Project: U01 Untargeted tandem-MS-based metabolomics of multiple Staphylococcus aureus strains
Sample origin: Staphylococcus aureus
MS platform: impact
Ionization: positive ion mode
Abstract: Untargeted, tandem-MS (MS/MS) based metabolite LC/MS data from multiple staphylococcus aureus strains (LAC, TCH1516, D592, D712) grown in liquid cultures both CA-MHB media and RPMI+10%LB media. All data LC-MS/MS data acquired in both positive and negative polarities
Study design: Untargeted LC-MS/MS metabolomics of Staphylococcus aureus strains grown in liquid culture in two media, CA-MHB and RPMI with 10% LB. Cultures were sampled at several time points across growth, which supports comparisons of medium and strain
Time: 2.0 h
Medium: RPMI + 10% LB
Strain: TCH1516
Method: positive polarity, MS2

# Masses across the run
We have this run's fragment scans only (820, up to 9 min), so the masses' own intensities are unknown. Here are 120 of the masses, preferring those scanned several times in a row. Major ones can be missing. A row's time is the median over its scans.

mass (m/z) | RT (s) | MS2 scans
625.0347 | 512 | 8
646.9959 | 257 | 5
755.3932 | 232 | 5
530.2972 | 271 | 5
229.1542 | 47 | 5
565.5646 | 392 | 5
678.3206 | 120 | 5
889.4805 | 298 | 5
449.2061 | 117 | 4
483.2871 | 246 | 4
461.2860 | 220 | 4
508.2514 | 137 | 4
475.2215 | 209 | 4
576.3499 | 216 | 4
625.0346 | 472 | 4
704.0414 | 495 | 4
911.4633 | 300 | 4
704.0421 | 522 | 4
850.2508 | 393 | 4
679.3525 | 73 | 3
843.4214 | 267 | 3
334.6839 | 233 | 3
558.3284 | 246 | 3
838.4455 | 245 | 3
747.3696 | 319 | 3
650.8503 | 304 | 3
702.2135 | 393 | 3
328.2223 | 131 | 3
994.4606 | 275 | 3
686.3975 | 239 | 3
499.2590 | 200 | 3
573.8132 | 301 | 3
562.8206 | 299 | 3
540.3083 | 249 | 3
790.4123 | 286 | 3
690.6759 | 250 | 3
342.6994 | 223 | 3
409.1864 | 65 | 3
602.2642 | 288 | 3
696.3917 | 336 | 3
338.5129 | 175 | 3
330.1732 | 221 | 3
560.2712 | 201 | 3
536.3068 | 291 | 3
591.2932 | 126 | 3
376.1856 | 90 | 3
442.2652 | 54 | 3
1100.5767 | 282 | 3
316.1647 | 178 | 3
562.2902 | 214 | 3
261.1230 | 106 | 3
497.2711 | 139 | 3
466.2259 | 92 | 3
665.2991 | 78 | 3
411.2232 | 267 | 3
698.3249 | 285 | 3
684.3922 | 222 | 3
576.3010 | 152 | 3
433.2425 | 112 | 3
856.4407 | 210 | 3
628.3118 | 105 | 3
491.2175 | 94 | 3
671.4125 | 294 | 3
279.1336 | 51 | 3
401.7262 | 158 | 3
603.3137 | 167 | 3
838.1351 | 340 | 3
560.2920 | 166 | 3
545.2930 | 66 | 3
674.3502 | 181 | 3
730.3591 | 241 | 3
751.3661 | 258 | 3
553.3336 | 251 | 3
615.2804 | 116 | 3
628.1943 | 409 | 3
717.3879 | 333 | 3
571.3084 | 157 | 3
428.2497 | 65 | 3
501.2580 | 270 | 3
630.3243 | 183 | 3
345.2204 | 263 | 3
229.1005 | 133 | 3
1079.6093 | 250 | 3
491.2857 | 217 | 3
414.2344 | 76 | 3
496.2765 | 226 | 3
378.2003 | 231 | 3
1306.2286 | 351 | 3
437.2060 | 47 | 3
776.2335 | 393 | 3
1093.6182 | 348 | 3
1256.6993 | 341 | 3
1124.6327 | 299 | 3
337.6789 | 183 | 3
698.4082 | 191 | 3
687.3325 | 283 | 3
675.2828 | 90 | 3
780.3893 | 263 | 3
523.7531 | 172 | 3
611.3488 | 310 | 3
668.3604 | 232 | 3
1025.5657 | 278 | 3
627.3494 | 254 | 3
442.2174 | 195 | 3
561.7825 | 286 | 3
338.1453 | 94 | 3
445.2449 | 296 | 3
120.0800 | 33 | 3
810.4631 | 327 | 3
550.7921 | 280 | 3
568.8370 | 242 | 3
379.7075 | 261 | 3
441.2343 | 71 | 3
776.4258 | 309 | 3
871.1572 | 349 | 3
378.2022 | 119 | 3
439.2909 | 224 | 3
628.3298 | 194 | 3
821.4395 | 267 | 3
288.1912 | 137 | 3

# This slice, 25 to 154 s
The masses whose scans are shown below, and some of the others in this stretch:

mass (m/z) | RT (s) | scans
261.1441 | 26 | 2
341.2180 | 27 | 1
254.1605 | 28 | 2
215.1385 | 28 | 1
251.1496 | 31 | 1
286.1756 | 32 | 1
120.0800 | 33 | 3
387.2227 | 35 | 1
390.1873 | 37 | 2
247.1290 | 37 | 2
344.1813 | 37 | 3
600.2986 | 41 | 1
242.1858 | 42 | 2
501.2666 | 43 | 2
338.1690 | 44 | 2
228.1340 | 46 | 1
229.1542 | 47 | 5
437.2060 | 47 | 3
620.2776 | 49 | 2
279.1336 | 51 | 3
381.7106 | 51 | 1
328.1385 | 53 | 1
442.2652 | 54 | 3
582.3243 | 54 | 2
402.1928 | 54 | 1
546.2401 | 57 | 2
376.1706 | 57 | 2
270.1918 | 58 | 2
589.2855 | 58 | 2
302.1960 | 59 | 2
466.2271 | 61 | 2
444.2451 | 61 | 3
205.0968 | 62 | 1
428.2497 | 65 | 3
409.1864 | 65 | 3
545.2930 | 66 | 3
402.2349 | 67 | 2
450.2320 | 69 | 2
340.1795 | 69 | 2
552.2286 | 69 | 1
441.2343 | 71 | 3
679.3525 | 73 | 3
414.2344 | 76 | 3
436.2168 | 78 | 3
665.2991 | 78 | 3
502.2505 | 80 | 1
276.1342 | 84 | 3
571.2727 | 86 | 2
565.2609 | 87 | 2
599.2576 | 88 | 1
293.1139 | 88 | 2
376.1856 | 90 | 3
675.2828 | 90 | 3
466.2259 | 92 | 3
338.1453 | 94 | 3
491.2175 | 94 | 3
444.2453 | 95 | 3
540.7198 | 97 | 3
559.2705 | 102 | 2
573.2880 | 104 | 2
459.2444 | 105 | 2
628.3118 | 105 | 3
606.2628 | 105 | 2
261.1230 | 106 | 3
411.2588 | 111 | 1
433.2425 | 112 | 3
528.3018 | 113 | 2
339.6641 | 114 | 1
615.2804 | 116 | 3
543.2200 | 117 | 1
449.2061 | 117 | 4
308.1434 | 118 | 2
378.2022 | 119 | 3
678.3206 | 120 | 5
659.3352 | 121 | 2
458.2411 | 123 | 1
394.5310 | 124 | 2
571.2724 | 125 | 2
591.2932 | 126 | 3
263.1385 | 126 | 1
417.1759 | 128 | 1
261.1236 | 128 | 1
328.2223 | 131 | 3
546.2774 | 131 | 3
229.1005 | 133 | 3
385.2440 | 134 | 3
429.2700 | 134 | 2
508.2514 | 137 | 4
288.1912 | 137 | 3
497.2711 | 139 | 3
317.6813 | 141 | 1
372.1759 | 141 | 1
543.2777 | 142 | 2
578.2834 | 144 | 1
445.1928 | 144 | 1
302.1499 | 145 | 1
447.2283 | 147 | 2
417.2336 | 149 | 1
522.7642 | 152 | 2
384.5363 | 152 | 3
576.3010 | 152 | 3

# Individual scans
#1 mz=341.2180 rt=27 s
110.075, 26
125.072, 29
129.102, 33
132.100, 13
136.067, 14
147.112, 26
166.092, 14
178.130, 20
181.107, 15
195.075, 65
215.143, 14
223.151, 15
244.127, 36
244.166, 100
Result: Likely prolylprolyllysine, NCCCCC(NC(=O)C1CCCN1C(=O)C1CCCN1)C(=O)O or a close isomer (C16H28N4O4, [M+H]+). A better scan would help confirm this. Estimated probability 0.72.
Ranked candidates for C16H28N4O4 [M+H]+:
prolylprolyllysine, NCCCCC(NC(=O)C1CCCN1C(=O)C1CCCN1)C(=O)O 0.23
something else 0.77
Peaks:
125.072 = C6H9N2O+
129.102 = C6H13N2O+
147.112 = C6H15N2O2+
181.107 = C8H13N4O+
195.075 = C9H11N2O3+
244.127 = C10H18N3O4+
244.166 = C11H22N3O3+

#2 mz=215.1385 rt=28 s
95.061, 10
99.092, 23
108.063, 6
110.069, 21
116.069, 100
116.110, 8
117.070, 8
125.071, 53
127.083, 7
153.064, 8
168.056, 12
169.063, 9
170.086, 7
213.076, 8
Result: C10H19N2O3+; most likely C10H18N2O3 as [M+H]+. No structure assigned. A better scan would help confirm this. Estimated probability 0.79.
Peaks:
95.061 = C5H7N2+
99.092 = C5H11N2+
116.069 = C5H10NO2+
117.070 = C9H9+
125.071 = C6H9N2O+

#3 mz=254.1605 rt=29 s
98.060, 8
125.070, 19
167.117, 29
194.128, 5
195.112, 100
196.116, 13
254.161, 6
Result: [M+H]+ of C11H19N5O2; a weak lead is Verpacamide A, NC(N)=NCCCC1NC(=O)C2CCCN2C1=O or something close to it. Estimated probability 0.68. Class: Carboxylic acids and derivatives.
Peaks:
98.060 = C5H8NO+
125.070 = C6H9N2O+
167.117 = C9H15N2O+
194.128 = C10H16N3O+
195.112 = C10H15N2O2+
254.161 = C11H20N5O2+ precursor

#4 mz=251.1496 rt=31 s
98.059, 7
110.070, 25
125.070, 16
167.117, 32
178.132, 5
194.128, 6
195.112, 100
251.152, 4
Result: C12H19N4O2+; most likely C12H18N4O2 as [M+H]+. No structure assigned. Estimated probability 0.84. Class: Carboxylic acids and derivatives.
Ranked candidates for C12H18N4O2 [M+H]+:
Cyclo(histidyl-leucyl), CC(C)CC1NC(=O)C(Cc2cnc[nH]2)NC1=O 0.37
something else 0.63
Peaks:
98.059 = C5H8NO+
110.070 = C5H8N3+
125.070 = C6H9N2O+
167.117 = C9H15N2O+
178.132 = C10H16N3+
194.128 = C10H16N3O+
195.112 = C10H15N2O2+
251.152 = C12H19N4O2+ precursor

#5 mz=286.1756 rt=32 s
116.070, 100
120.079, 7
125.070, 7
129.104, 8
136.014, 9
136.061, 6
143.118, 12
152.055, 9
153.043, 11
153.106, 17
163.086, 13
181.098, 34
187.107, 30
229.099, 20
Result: C13H24N3O4+; most likely C13H23N3O4 as [M+H]+. No structure assigned. A better scan would help confirm this. Estimated probability 0.83.
Ranked candidates for C13H23N3O4 [M+H]+:
Val-Ala-Pro, CC(NC(=O)C(N)C(C)C)C(=O)N1CCCC1C(=O)O 0.15
Gly-Leu-Pro, CC(C)CC(NC(=O)CN)C(=O)N1CCCC1C(=O)O 0.08
CC(C)CC(N)C(=O)NCC(=O)N1CCCC1C(=O)O 0.07
Gly-Ile-Pro, CCC(C)C(NC(=O)CN)C(=O)N1CCCC1C(=O)O 0.05
Ala-Val-Pro, CC(N)C(=O)NC(C(=O)N1CCCC1C(=O)O)C(C)C 0.04
something else 0.61
Peaks:
116.070 = C5H10NO2+
125.070 = C6H9N2O+
136.061 = C4H10NO4+
143.118 = C7H15N2O+
181.098 = C9H13N2O2+
187.107 = C8H15N2O3+

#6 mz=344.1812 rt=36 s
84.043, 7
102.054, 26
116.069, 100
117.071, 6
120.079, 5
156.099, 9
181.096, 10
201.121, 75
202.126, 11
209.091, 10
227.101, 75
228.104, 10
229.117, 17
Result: Ion formula C15H26N3O6+; adduct and structure open. Estimated probability 1.00. Class: Carboxylic acids and derivatives.
Peaks:
84.043 = C4H6NO+
102.054 = C4H8NO2+
120.079 = C8H10N+
181.096 = C9H13N2O2+
201.121 = C9H17N2O3+
209.091 = C10H13N2O3+
227.101 = C10H15N2O4+
229.117 = C10H17N2O4+

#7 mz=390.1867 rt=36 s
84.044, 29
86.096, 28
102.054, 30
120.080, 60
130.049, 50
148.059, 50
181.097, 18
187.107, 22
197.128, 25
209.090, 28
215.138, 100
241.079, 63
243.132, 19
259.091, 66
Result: [M+H]+ of C16H27N3O8; a weak lead is Leu-Glu-Glu, CC(C)CC(N)C(=O)NC(CCC(=O)O)C(=O)NC(CCC(=O)O)C(=O)O or something close to it. Estimated probability 0.51.
Ranked candidates for C16H27N3O8 [M+H]+:
Leu-Glu-Glu, CC(C)CC(N)C(=O)NC(CCC(=O)O)C(=O)NC(CCC(=O)O)C(=O)O 0.07
Ile-Glu-Glu, CCC(C)C(N)C(=O)NC(CCC(=O)O)C(=O)NC(CCC(=O)O)C(=O)O 0.05
something else 0.88
Peaks:
84.044 = C4H6NO+
86.096 = C5H12N+
102.054 = C4H8NO2+
120.080 = C8H10N+
130.049 = C5H8NO3+
148.059 = C5H10NO4+
181.097 = C9H13N2O2+
187.107 = C8H15N2O3+
197.128 = C10H17N2O2+
209.090 = C10H13N2O3+
215.138 = C10H19N2O3+
241.079 = C10H13N2O5+
243.132 = C11H19N2O4+
259.091 = C10H15N2O6+

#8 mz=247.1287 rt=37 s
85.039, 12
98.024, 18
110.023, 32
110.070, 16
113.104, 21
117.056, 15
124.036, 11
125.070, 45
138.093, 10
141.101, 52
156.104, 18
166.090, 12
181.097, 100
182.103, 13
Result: [M+H]+ of C10H18N2O5; a weak lead is aspartylleucine, CC(C)CC(NC(=O)C(N)CC(=O)O)C(=O)O or something close to it. Estimated probability 0.52.
Peaks:
85.039 = C3H5N2O+
98.024 = C4H4NO2+
110.023 = C5H4NO2+
125.070 = C6H9N2O+
141.101 = C7H13N2O+
181.097 = C9H13N2O2+

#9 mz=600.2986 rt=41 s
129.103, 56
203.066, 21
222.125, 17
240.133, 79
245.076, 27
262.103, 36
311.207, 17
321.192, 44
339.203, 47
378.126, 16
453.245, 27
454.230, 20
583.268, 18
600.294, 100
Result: C25H42N7O10+; most likely C25H41N7O10 as [M+H]+. No structure assigned. Estimated probability 0.90.
Peaks:
129.103 = C6H13N2O+
240.133 = C11H18N3O3+
454.230 = C20H32N5O7+
583.268 = C25H39N6O10+
600.294 = C25H42N7O10+ precursor

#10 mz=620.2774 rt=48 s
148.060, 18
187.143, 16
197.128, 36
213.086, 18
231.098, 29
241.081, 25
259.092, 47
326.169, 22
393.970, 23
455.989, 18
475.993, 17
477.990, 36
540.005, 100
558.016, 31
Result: C25H42N5O13+; most likely C25H41N5O13 as [M+H]+. No structure assigned.

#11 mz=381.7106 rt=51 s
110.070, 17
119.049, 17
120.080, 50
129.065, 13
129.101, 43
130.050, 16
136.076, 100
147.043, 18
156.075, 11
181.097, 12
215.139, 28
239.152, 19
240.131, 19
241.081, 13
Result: By mass alone: 136.076 C8H10NO+, 130.050 C5H8NO3+.

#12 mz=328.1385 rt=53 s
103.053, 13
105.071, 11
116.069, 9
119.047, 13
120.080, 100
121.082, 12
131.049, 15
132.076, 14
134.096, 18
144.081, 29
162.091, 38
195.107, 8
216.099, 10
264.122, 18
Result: C15H22NO7+; most likely C15H21NO7 as [M+H]+. No structure assigned. Estimated probability 0.75.
Peaks:
103.053 = C8H7+
105.071 = C8H9+
120.080 = C8H10N+
131.049 = C9H7O+
134.096 = C9H12N+
144.081 = C10H10N+
162.091 = C10H12NO+
264.122 = C14H18NO4+

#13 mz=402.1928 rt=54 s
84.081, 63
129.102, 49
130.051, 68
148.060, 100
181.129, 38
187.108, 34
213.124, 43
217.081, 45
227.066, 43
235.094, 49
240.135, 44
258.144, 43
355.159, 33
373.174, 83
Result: By mass alone: 84.081 C5H10N+.

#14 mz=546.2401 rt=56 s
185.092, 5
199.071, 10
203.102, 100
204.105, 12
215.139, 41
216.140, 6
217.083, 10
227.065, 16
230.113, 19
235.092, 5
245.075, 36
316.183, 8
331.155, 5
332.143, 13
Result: C22H36N5O11+; most likely C22H35N5O11 as [M+H]+. No structure assigned. Estimated probability 0.88.
Ranked candidates for C22H35N5O11 [M+H]+:
CC(C)C(NC(=O)C(CCC(=O)O)NC(=O)C(N)CC(=O)O)C(=O)N1CCCC1C(=O)NC(CO)C(=O)O (in silico) 0.13
CC(C)C(NC(=O)C(CC(=O)O)NC(=O)C(N)CCC(=O)O)C(=O)N1CCCC1C(=O)NC(CO)C(=O)O (in silico) 0.04
something else 0.83
Peaks:
185.092 = C8H13N2O3+
199.071 = C8H11N2O4+
203.102 = C8H15N2O4+
215.139 = C10H19N2O3+
217.083 = C8H13N2O5+
227.065 = C9H11N2O5+
230.113 = C9H16N3O4+
235.092 = C8H15N2O6+
245.075 = C9H13N2O6+
331.155 = C19H23O5+
332.143 = C13H22N3O7+

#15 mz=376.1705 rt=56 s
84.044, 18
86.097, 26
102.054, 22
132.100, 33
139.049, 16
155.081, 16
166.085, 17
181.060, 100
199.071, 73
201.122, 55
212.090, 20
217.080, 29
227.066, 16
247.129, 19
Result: [M+H]+ of C15H25N3O8; a weak lead is Glu-Asp-Leu, CC(C)CC(NC(=O)C(CC(=O)O)NC(=O)C(N)CCC(=O)O)C(=O)O or something close to it. Estimated probability 0.50. Class: Polypeptides.
Ranked candidates for C15H25N3O8 [M+H]+:
Glu-Asp-Leu, CC(C)CC(NC(=O)C(CC(=O)O)NC(=O)C(N)CCC(=O)O)C(=O)O 0.18
Glu-Asp-Ile, CCC(C)C(NC(=O)C(CC(=O)O)NC(=O)C(N)CCC(=O)O)C(=O)O 0.08
something else 0.74
Peaks:
84.044 = C4H6NO+
86.097 = C5H12N+
102.054 = C4H8NO2+
139.049 = C6H7N2O2+
155.081 = C7H11N2O2+
166.085 = C9H12NO2+
181.060 = C8H9N2O3+
199.071 = C8H11N2O4+
201.122 = C9H17N2O3+
212.090 = C10H14NO4+
217.080 = C8H13N2O5+
227.066 = C9H11N2O5+
247.129 = C10H19N2O5+

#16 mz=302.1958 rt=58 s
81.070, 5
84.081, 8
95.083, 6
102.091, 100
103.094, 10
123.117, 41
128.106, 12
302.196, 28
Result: Tentatively CC1(C)CC(OC(=O)CCC(=O)O)CC(C)(C)N1CCO (C15H27NO5, [M+H]+). Estimated probability 0.65.
Ranked candidates for C15H27NO5 [M+H]+:
CC1(C)CC(OC(=O)CCC(=O)O)CC(C)(C)N1CCO 0.65
CC1(C)CC(O)CC(C)(C)N1CCOC(=O)CCC(=O)O 0.05
CCON1C(C)(C)CC(OC(=O)CCC(=O)O)CC1(C)C 0.04
CC(O)N1C(C)(C)CC(OC(=O)CCC(=O)O)CC1(C)C 0.03
something else 0.23
Peaks:
81.070 = C6H9+
84.081 = C5H10N+
102.091 = C5H12NO+
123.117 = C9H15+
128.106 = C7H14NO+
302.196 = C15H28NO5+ precursor

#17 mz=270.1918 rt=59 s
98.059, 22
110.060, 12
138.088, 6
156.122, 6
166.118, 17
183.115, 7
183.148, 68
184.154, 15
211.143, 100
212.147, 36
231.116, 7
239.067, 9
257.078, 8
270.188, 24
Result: Ion formula probably C12H24N5O2+. Estimated probability 0.65.
Ranked candidates for C12H23N5O2 [M+H]+:
cyclo(L-Leu-Arg), CC(C)CC1NC(=O)C(CCCNC(=N)N)NC1=O 0.38
CCC(C)C1NC(=O)C(CCCNC(=N)N)NC1=O (in silico) 0.03
something else 0.59
Peaks:
98.059 = C5H8NO+
110.060 = C6H8NO+
183.148 = C10H19N2O+
184.154 = C8H18N5+
211.143 = C11H19N2O2+
270.188 = C12H24N5O2+ precursor

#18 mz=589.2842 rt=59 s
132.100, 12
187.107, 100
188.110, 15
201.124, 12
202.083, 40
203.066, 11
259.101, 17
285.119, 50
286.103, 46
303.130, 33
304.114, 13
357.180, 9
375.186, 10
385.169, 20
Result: Ion formula probably C24H41N6O11+. Estimated probability 0.55.
Peaks:
187.107 = C8H15N2O3+
201.124 = C9H17N2O3+
286.103 = C11H16N3O6+
304.114 = C11H18N3O7+

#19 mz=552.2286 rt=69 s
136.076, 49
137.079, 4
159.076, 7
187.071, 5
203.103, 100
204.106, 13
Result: [M+H]+ of C24H33N5O10; a weak lead is CC(NC(=O)C(N)CC(=O)O)C(=O)NC(Cc1ccc(O)cc1)C(=O)N1CCCC1C(=O)NC(CO)C(=O)O or something close to it. Estimated probability 0.55.
Peaks:
136.076 = C8H10NO+
159.076 = C6H11N2O3+
187.071 = C7H11N2O4+
203.103 = C8H15N2O4+

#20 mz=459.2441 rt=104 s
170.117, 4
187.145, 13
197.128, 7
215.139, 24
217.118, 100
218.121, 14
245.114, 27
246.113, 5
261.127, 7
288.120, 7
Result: C20H35N4O8+; most likely C20H34N4O8 as [M+H]+. No structure assigned. A better scan would help confirm this. Estimated probability 0.92.
Ranked candidates for C20H34N4O8 [M+H]+:
CCC(C)C(NC(=O)C(N)CCC(=O)O)C(=O)N1CCCC1C(=O)NC(C(=O)O)C(C)O (in silico) 0.08
CC(C)CC(NC(=O)C(N)CCC(=O)O)C(=O)N1CCCC1C(=O)NC(C(=O)O)C(C)O (in silico) 0.05
something else 0.87
Peaks:
170.117 = C9H16NO2+
187.145 = C9H19N2O2+
197.128 = C10H17N2O2+
215.139 = C10H19N2O3+
217.118 = C9H17N2O4+
245.114 = C10H17N2O5+
246.113 = C14H16NO3+

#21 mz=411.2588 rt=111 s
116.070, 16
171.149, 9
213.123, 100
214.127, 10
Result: Likely CC(C)C(N)C(=O)NC(C(=O)N1CCCC1C(=O)N1CCCC1C(=O)O)C(C)C or a close isomer (C20H34N4O5, [M+H]+). Estimated probability 0.78. Class: Polypeptides.
Peaks:
116.070 = C5H10NO2+
171.149 = C9H19N2O+
213.123 = C10H17N2O3+

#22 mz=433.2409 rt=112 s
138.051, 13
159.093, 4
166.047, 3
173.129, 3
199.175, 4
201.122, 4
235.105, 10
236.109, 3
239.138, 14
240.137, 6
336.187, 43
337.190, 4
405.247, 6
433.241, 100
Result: Comes out with scan 21, and together they fit one molecule, C20H34N4O5, as [M+H]+ there and [M+Na]+ here. [M+Na]+ of C20H34N4O5; a weak lead is CC(C)C(N)C(=O)NC(C(=O)N1CCCC1C(=O)N1CCCC1C(=O)O)C(C)C or something close to it. Estimated probability 0.61. Class: Polypeptides. A better scan would help confirm this.
Peaks:
166.047 = C6H9NNaO3+
240.137 = C14H19NNaO+
336.187 = C15H27N3NaO4+
405.247 = C19H34N4NaO4+
433.241 = C20H34N4NaO5+ precursor

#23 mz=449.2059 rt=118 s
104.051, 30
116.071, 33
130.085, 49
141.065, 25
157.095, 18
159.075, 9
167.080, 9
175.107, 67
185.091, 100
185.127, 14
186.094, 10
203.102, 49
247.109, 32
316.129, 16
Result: [M+H]+ of C18H32N4O7S; a weak lead is CSCCC(NC(=O)C(NC(=O)C(N)C(C)O)C(C)O)C(=O)N1CCCC1C(=O)O or something close to it. Estimated probability 0.59.
Peaks:
116.071 = C5H10NO2+
130.085 = C6H12NO2+
141.065 = C6H9N2O2+
157.095 = C7H13N2O2+
159.075 = C6H11N2O3+
167.080 = C8H11N2O2+
175.107 = C7H15N2O3+
185.091 = C8H13N2O3+
185.127 = C9H17N2O2+
203.102 = C8H15N2O4+
247.109 = C10H19N2O3S+

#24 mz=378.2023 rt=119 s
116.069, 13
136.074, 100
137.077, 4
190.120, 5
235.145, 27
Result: Likely Tyr-Val-Pro, CC(C)C(NC(=O)C(N)Cc1ccc(O)cc1)C(=O)N1CCCC1C(=O)O or a close isomer (C19H27N3O5, [M+H]+). Estimated probability 0.79. Class: Carboxylic acids and derivatives.
Peaks:
116.069 = C5H10NO2+
136.074 = C8H10NO+

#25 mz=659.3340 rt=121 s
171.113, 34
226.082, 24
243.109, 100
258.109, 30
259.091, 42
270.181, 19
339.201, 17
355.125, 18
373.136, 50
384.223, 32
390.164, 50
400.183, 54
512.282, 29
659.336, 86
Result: C27H47N8O11+; most likely C27H46N8O11 as [M+H]+. No structure assigned. A better scan would help confirm this. Estimated probability 0.87.
Peaks:
171.113 = C8H15N2O2+
270.181 = C13H24N3O3+
373.136 = C14H21N4O8+
659.336 = C27H47N8O11+ precursor

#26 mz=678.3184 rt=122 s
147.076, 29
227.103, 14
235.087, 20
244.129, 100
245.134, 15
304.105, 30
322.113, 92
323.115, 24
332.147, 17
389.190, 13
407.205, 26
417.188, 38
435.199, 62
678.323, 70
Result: Ion formula probably C29H44N9O10+. Estimated probability 0.61.
Peaks:
147.076 = C5H11N2O3+
235.087 = C15H11N2O+
678.323 = C29H44N9O10+ precursor

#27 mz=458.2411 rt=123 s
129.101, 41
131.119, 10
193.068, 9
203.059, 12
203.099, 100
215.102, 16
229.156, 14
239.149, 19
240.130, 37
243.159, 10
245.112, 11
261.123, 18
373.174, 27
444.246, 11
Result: By mass alone: 131.119 C6H15N2O+.

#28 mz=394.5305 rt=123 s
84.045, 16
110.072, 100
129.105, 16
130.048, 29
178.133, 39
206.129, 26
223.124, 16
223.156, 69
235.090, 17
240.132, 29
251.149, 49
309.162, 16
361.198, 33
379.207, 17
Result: By mass alone: 84.045 C4H6NO+.

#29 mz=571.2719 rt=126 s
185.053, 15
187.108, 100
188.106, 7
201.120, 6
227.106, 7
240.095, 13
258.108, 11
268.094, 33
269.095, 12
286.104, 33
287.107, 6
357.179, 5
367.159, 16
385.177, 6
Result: C24H39N6O10+; most likely C24H38N6O10 as [M+H]+. No structure assigned. Estimated probability 0.79.
Peaks:
187.108 = C8H15N2O3+
188.106 = C12H14NO+
227.106 = C15H15O2+
258.108 = C10H16N3O5+
286.104 = C11H16N3O6+
357.179 = C20H25N2O4+
385.177 = C21H25N2O5+

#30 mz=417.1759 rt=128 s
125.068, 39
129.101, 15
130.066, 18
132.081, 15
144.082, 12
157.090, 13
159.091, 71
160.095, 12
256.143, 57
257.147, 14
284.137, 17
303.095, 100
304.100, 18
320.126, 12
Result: Likely O=C(O)CC(NC(=O)C(Cc1c[nH]c2ccccc12)NC(=O)C1CCCN1)C(=O)O or a close isomer (C20H24N4O6, [M+H]+). Estimated probability 0.71.
Peaks:
129.101 = C6H13N2O+
130.066 = C9H8N+
132.081 = C9H10N+
159.091 = C10H11N2+
256.143 = C15H18N3O+
284.137 = C16H18N3O2+
303.095 = C15H15N2O5+

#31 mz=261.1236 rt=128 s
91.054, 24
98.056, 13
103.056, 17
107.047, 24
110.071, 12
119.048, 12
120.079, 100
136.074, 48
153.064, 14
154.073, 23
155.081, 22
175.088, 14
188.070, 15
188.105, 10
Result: [M+H]+ of C14H16N2O3; a weak lead is cyclo(tyrosyl-prolyl), O=C1NC(Cc2ccc(O)cc2)C(=O)N2CCCC12 or something close to it. Estimated probability 0.51.
Ranked candidates for C14H16N2O3 [M+H]+:
cyclo(tyrosyl-prolyl), O=C1NC(Cc2ccc(O)cc2)C(=O)N2CCCC12 0.19
something else 0.81
Peaks:
91.054 = C7H7+
119.048 = C8H7O+
120.079 = C8H10N+
155.081 = C7H11N2O2+
188.070 = C11H10NO2+
188.105 = C12H14NO+

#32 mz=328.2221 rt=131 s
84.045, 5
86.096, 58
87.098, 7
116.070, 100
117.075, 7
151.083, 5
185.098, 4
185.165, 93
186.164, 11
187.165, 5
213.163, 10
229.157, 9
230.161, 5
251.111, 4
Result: C16H30N3O4+; most likely C16H29N3O4 as [M+H]+. No structure assigned. Estimated probability 0.97.
Ranked candidates for C16H29N3O4 [M+H]+:
Val-Leu-Pro, CC(C)CC(NC(=O)C(N)C(C)C)C(=O)N1CCCC1C(=O)O 0.25
Val-Ile-Pro, CCC(C)C(NC(=O)C(N)C(C)C)C(=O)N1CCCC1C(=O)O 0.10
something else 0.65
Peaks:
84.045 = C4H6NO+
86.096 = C5H12N+
116.070 = C5H10NO2+
185.165 = C10H21N2O+

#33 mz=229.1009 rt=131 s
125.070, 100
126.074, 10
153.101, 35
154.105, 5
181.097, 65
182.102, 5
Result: [M+H]+ of C10H16N2O2S; a weak lead is cyclo(methionylpropyl), CSCCC1NC(=O)C2CCCN2C1=O or something close to it. Estimated probability 0.57.
Peaks:
125.070 = C6H9N2O+
153.101 = C8H13N2O+
181.097 = C9H13N2O2+

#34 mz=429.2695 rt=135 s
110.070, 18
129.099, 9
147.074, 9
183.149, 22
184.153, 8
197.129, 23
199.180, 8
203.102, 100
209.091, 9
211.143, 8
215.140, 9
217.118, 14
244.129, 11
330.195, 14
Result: Ion formula probably C20H37N4O6+. Estimated probability 0.55.
Peaks:
110.070 = C5H8N3+
183.149 = C10H19N2O+
197.129 = C10H17N2O2+
199.180 = C11H23N2O+
203.102 = C8H15N2O4+
209.091 = C10H13N2O3+
211.143 = C11H19N2O2+
217.118 = C9H17N2O4+
244.129 = C10H18N3O4+

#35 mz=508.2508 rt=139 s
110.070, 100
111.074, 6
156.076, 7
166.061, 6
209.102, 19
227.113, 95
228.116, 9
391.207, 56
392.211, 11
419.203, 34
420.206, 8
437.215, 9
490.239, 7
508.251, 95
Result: C22H34N7O7+; most likely C22H33N7O7 as [M+H]+. No structure assigned. Estimated probability 0.88. Class: Polypeptides.
Ranked candidates for C22H33N7O7 [M+H]+:
CC(C)CC(NC(=O)CNC(=O)C1CCC(=O)N1)C(=O)NC(Cc1cnc[nH]1)C(=O)NC(C)C(=O)O (in silico) 0.12
CCC(C)C(NC(=O)CNC(=O)C1CCC(=O)N1)C(=O)NC(Cc1cnc[nH]1)C(=O)NC(C)C(=O)O (in silico) 0.07
something else 0.81
Peaks:
110.070 = C5H8N3+
156.076 = C6H10N3O2+
166.061 = C7H8N3O2+
391.207 = C18H27N6O4+
419.203 = C19H27N6O5+
437.215 = C19H29N6O6+
490.239 = C22H32N7O6+
508.251 = C22H34N7O7+ precursor

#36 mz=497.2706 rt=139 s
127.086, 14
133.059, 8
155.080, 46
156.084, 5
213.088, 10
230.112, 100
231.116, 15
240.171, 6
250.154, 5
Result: [M+H]+ of C22H36N6O7; a weak lead is CCC(C)C(NC(=O)C1CCCN1C(=O)CN)C(=O)N1CCCC1C(=O)NC(CC(N)=O)C(=O)O or something close to it. Estimated probability 0.52. Class: Polypeptides.
Peaks:
127.086 = C6H11N2O+
155.080 = C7H11N2O2+
213.088 = C10H9N6+
230.112 = C9H16N3O4+
240.171 = C12H22N3O2+
250.154 = C13H20N3O2+

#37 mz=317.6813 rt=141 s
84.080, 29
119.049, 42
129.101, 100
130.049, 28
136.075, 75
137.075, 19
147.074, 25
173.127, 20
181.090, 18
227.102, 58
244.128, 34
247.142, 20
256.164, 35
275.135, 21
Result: By mass alone: 84.080 C5H10N+.

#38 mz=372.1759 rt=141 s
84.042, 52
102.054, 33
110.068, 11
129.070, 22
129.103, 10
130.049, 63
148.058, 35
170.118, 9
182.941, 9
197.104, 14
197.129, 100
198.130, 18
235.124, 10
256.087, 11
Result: Ion formula probably C16H26N3O7+. Estimated probability 0.63.
Peaks:
102.054 = C4H8NO2+
129.070 = C10H9+
129.103 = C6H13N2O+
130.049 = C5H8NO3+
170.118 = C9H16NO2+
197.129 = C10H17N2O2+

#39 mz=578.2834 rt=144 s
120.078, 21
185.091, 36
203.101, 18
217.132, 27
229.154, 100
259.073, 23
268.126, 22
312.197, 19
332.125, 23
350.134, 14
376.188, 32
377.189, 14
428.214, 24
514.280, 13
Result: Ion formula probably C24H44N5O9S+. A better scan would help confirm this. Estimated probability 0.71.
Peaks:
185.091 = C8H13N2O3+
203.101 = C8H15N2O4+
217.132 = C13H17N2O+
229.154 = C11H21N2O3+
332.125 = C13H22N3O5S+
376.188 = C16H30N3O5S+

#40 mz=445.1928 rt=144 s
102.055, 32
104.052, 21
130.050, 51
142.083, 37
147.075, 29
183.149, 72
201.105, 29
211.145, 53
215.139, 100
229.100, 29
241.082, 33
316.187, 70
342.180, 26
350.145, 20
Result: Formula candidates: C18H29N4O9+, score 0.08. By mass alone: 147.075 C5H11N2O3+, 130.050 C5H8NO3+, 102.055 C4H8NO2+.

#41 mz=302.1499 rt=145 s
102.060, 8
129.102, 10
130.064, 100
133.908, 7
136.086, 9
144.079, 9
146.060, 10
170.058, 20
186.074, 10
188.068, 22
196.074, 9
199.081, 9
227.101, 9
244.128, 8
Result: C16H20N3O3+; most likely C16H19N3O3 as [M+H]+. No structure assigned. Estimated probability 0.82.
Peaks:
129.102 = C6H13N2O+
130.064 = C9H8N+
136.086 = C7H10N3+
146.060 = C9H8NO+
170.058 = C11H8NO+
196.074 = C13H10NO+

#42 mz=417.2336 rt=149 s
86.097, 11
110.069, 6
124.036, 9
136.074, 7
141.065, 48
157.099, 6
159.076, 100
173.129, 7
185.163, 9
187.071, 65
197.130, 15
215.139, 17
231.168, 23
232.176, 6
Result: C18H33N4O7+; most likely C18H32N4O7 as [M+H]+. No structure assigned. Estimated probability 0.83.
Peaks:
86.097 = C5H12N+
110.069 = C5H8N3+
141.065 = C6H9N2O2+
159.076 = C6H11N2O3+
173.129 = C8H17N2O2+
185.163 = C10H21N2O+
187.071 = C7H11N2O4+
197.130 = C15H17+
215.139 = C10H19N2O3+
231.168 = C11H23N2O3+

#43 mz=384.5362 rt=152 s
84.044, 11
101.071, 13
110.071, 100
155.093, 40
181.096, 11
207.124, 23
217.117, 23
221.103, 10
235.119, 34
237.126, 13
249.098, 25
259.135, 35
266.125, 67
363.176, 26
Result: By mass alone: 101.071 C4H9N2O+, 84.044 C4H6NO+.

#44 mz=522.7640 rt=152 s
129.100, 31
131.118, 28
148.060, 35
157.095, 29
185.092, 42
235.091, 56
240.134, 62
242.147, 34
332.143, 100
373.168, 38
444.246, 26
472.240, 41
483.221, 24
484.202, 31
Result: Not annotated.

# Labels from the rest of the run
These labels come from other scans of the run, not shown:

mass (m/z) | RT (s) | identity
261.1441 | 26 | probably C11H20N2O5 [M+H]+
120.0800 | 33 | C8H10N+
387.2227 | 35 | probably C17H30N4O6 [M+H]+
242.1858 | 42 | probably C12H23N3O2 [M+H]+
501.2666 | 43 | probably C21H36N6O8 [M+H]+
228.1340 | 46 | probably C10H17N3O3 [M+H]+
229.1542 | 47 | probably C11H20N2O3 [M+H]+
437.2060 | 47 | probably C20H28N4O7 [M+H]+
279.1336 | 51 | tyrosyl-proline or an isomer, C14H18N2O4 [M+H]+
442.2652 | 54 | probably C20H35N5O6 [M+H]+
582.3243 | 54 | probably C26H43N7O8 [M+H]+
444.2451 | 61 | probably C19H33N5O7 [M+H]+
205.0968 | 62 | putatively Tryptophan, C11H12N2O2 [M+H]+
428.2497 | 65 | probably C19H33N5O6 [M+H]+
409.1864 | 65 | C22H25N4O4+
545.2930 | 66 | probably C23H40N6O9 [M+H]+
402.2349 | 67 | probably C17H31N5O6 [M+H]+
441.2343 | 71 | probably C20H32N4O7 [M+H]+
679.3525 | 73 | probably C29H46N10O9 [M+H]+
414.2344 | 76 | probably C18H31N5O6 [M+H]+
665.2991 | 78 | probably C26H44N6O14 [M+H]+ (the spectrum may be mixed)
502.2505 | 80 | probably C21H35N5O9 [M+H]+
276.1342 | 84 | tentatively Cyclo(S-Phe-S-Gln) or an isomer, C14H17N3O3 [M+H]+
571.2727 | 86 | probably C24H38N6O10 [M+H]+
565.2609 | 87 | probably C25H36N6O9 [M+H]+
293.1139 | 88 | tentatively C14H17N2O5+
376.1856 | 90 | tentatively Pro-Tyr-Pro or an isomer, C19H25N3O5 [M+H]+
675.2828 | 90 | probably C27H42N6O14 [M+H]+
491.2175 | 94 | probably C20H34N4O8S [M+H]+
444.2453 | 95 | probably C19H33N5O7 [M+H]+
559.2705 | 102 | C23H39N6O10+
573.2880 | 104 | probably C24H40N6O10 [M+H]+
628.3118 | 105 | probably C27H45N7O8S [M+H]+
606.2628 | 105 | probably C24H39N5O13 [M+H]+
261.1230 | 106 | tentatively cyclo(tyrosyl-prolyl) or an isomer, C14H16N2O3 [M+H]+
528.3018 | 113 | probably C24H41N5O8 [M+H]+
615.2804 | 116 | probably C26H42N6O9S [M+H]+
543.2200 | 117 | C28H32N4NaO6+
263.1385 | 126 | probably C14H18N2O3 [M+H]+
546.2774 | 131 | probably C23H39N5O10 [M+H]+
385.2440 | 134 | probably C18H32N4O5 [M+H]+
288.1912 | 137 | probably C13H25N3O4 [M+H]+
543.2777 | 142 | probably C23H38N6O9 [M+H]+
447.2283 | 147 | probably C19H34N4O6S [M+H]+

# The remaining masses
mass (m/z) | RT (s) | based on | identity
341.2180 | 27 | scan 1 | likely prolylprolyllysine or an isomer, C16H28N4O4 [M+H]+
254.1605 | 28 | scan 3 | tentatively Verpacamide A or an isomer, C11H19N5O2 [M+H]+
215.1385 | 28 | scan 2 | probably C10H18N2O3 [M+H]+
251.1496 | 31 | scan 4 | probably C12H18N4O2 [M+H]+
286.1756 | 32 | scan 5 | probably C13H23N3O4 [M+H]+
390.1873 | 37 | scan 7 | tentatively Leu-Glu-Glu or an isomer, C16H27N3O8 [M+H]+
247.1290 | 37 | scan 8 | tentatively aspartylleucine or an isomer, C10H18N2O5 [M+H]+
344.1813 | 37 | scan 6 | C15H26N3O6+
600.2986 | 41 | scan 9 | probably C25H41N7O10 [M+H]+
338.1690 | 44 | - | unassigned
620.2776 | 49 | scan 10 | probably C25H41N5O13 [M+H]+
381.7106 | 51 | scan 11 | unassigned
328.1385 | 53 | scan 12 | probably C15H21NO7 [M+H]+
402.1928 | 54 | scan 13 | unassigned
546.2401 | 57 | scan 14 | probably C22H35N5O11 [M+H]+
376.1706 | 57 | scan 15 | tentatively Glu-Asp-Leu or an isomer, C15H25N3O8 [M+H]+
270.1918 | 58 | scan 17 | tentatively C12H24N5O2+
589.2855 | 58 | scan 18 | tentatively C24H41N6O11+
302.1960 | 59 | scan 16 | tentatively CC1(C)CC(OC(=O)CCC(=O)O)CC(C)(C)N1CCO, C15H27NO5 [M+H]+, usually a lab contaminant
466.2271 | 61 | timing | probably [M+Na]+ of the molecule that gives 444.2451 (C19H33N5O7)
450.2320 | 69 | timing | probably [M+Na]+ of the molecule that gives 428.2497 (C19H33N5O6)
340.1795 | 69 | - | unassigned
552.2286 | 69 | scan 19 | tentatively CC(NC(=O)C(N)CC(=O)O)C(=O)NC(Cc1ccc(O)cc1)C(=O)N1CCCC1C(=O)NC(CO)C(=O)O or an isomer, C24H33N5O10 [M+H]+
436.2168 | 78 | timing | probably [M+Na]+ of the molecule that gives 414.2344 (C18H31N5O6)
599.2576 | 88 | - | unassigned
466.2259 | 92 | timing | probably [M+Na]+ of the molecule that gives 444.2453 (C19H33N5O7)
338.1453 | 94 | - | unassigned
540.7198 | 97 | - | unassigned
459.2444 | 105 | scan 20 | probably C20H34N4O8 [M+H]+
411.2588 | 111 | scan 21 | likely CC(C)C(N)C(=O)NC(C(=O)N1CCCC1C(=O)N1CCCC1C(=O)O)C(C)C or an isomer, C20H34N4O5 [M+H]+
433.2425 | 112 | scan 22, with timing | probably [M+Na]+ of the molecule that gives 411.2588 (C20H34N4O5)
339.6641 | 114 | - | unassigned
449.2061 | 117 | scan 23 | tentatively CSCCC(NC(=O)C(NC(=O)C(N)C(C)O)C(C)O)C(=O)N1CCCC1C(=O)O or an isomer, C18H32N4O7S [M+H]+
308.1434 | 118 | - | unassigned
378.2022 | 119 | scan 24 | likely Tyr-Val-Pro or an isomer, C19H27N3O5 [M+H]+
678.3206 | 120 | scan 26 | tentatively C29H44N9O10+
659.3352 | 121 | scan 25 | probably C27H46N8O11 [M+H]+
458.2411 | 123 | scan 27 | unassigned
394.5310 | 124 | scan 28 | unassigned
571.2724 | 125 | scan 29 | probably C24H38N6O10 [M+H]+
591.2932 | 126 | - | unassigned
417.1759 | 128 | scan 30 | likely O=C(O)CC(NC(=O)C(Cc1c[nH]c2ccccc12)NC(=O)C1CCCN1)C(=O)O or an isomer, C20H24N4O6 [M+H]+
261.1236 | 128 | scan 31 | tentatively cyclo(tyrosyl-prolyl) or an isomer, C14H16N2O3 [M+H]+
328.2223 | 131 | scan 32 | probably C16H29N3O4 [M+H]+
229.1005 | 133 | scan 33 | tentatively cyclo(methionylpropyl) or an isomer, C10H16N2O2S [M+H]+
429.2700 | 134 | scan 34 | tentatively C20H37N4O6+
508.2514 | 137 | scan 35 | probably C22H33N7O7 [M+H]+
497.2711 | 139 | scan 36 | tentatively CCC(C)C(NC(=O)C1CCCN1C(=O)CN)C(=O)N1CCCC1C(=O)NC(CC(N)=O)C(=O)O or an isomer, C22H36N6O7 [M+H]+
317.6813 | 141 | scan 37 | unassigned
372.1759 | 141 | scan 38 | tentatively C16H26N3O7+
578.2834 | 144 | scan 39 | tentatively C24H44N5O9S+
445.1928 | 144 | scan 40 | unassigned
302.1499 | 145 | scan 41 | probably C16H19N3O3 [M+H]+
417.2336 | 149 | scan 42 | probably C18H32N4O7 [M+H]+
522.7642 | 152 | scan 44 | unassigned
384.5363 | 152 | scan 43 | unassigned
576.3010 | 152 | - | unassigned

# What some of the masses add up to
- At 61 s, 2 masses probably come from one molecule, C19H33N5O7: 444.2451 [M+H]+ and 466.2271 [M+Na]+.
- At 65 s, 2 masses probably come from one molecule, C19H33N5O6: 428.2497 [M+H]+ and 450.2320 [M+Na]+.
- At 76 s, 2 masses probably come from one molecule, C18H31N5O6: 414.2344 [M+H]+ and 436.2168 [M+Na]+.
- At 95 s, 2 masses probably come from one molecule, C19H33N5O7: 444.2453 [M+H]+ and 466.2259 [M+Na]+.
- At 111 s, 2 masses probably come from one molecule, likely CC(C)C(N)C(=O)NC(C(=O)N1CCCC1C(=O)N1CCCC1C(=O)O)C(C)C or an isomer (C20H34N4O5): 411.2588 [M+H]+ and 433.2425 [M+Na]+.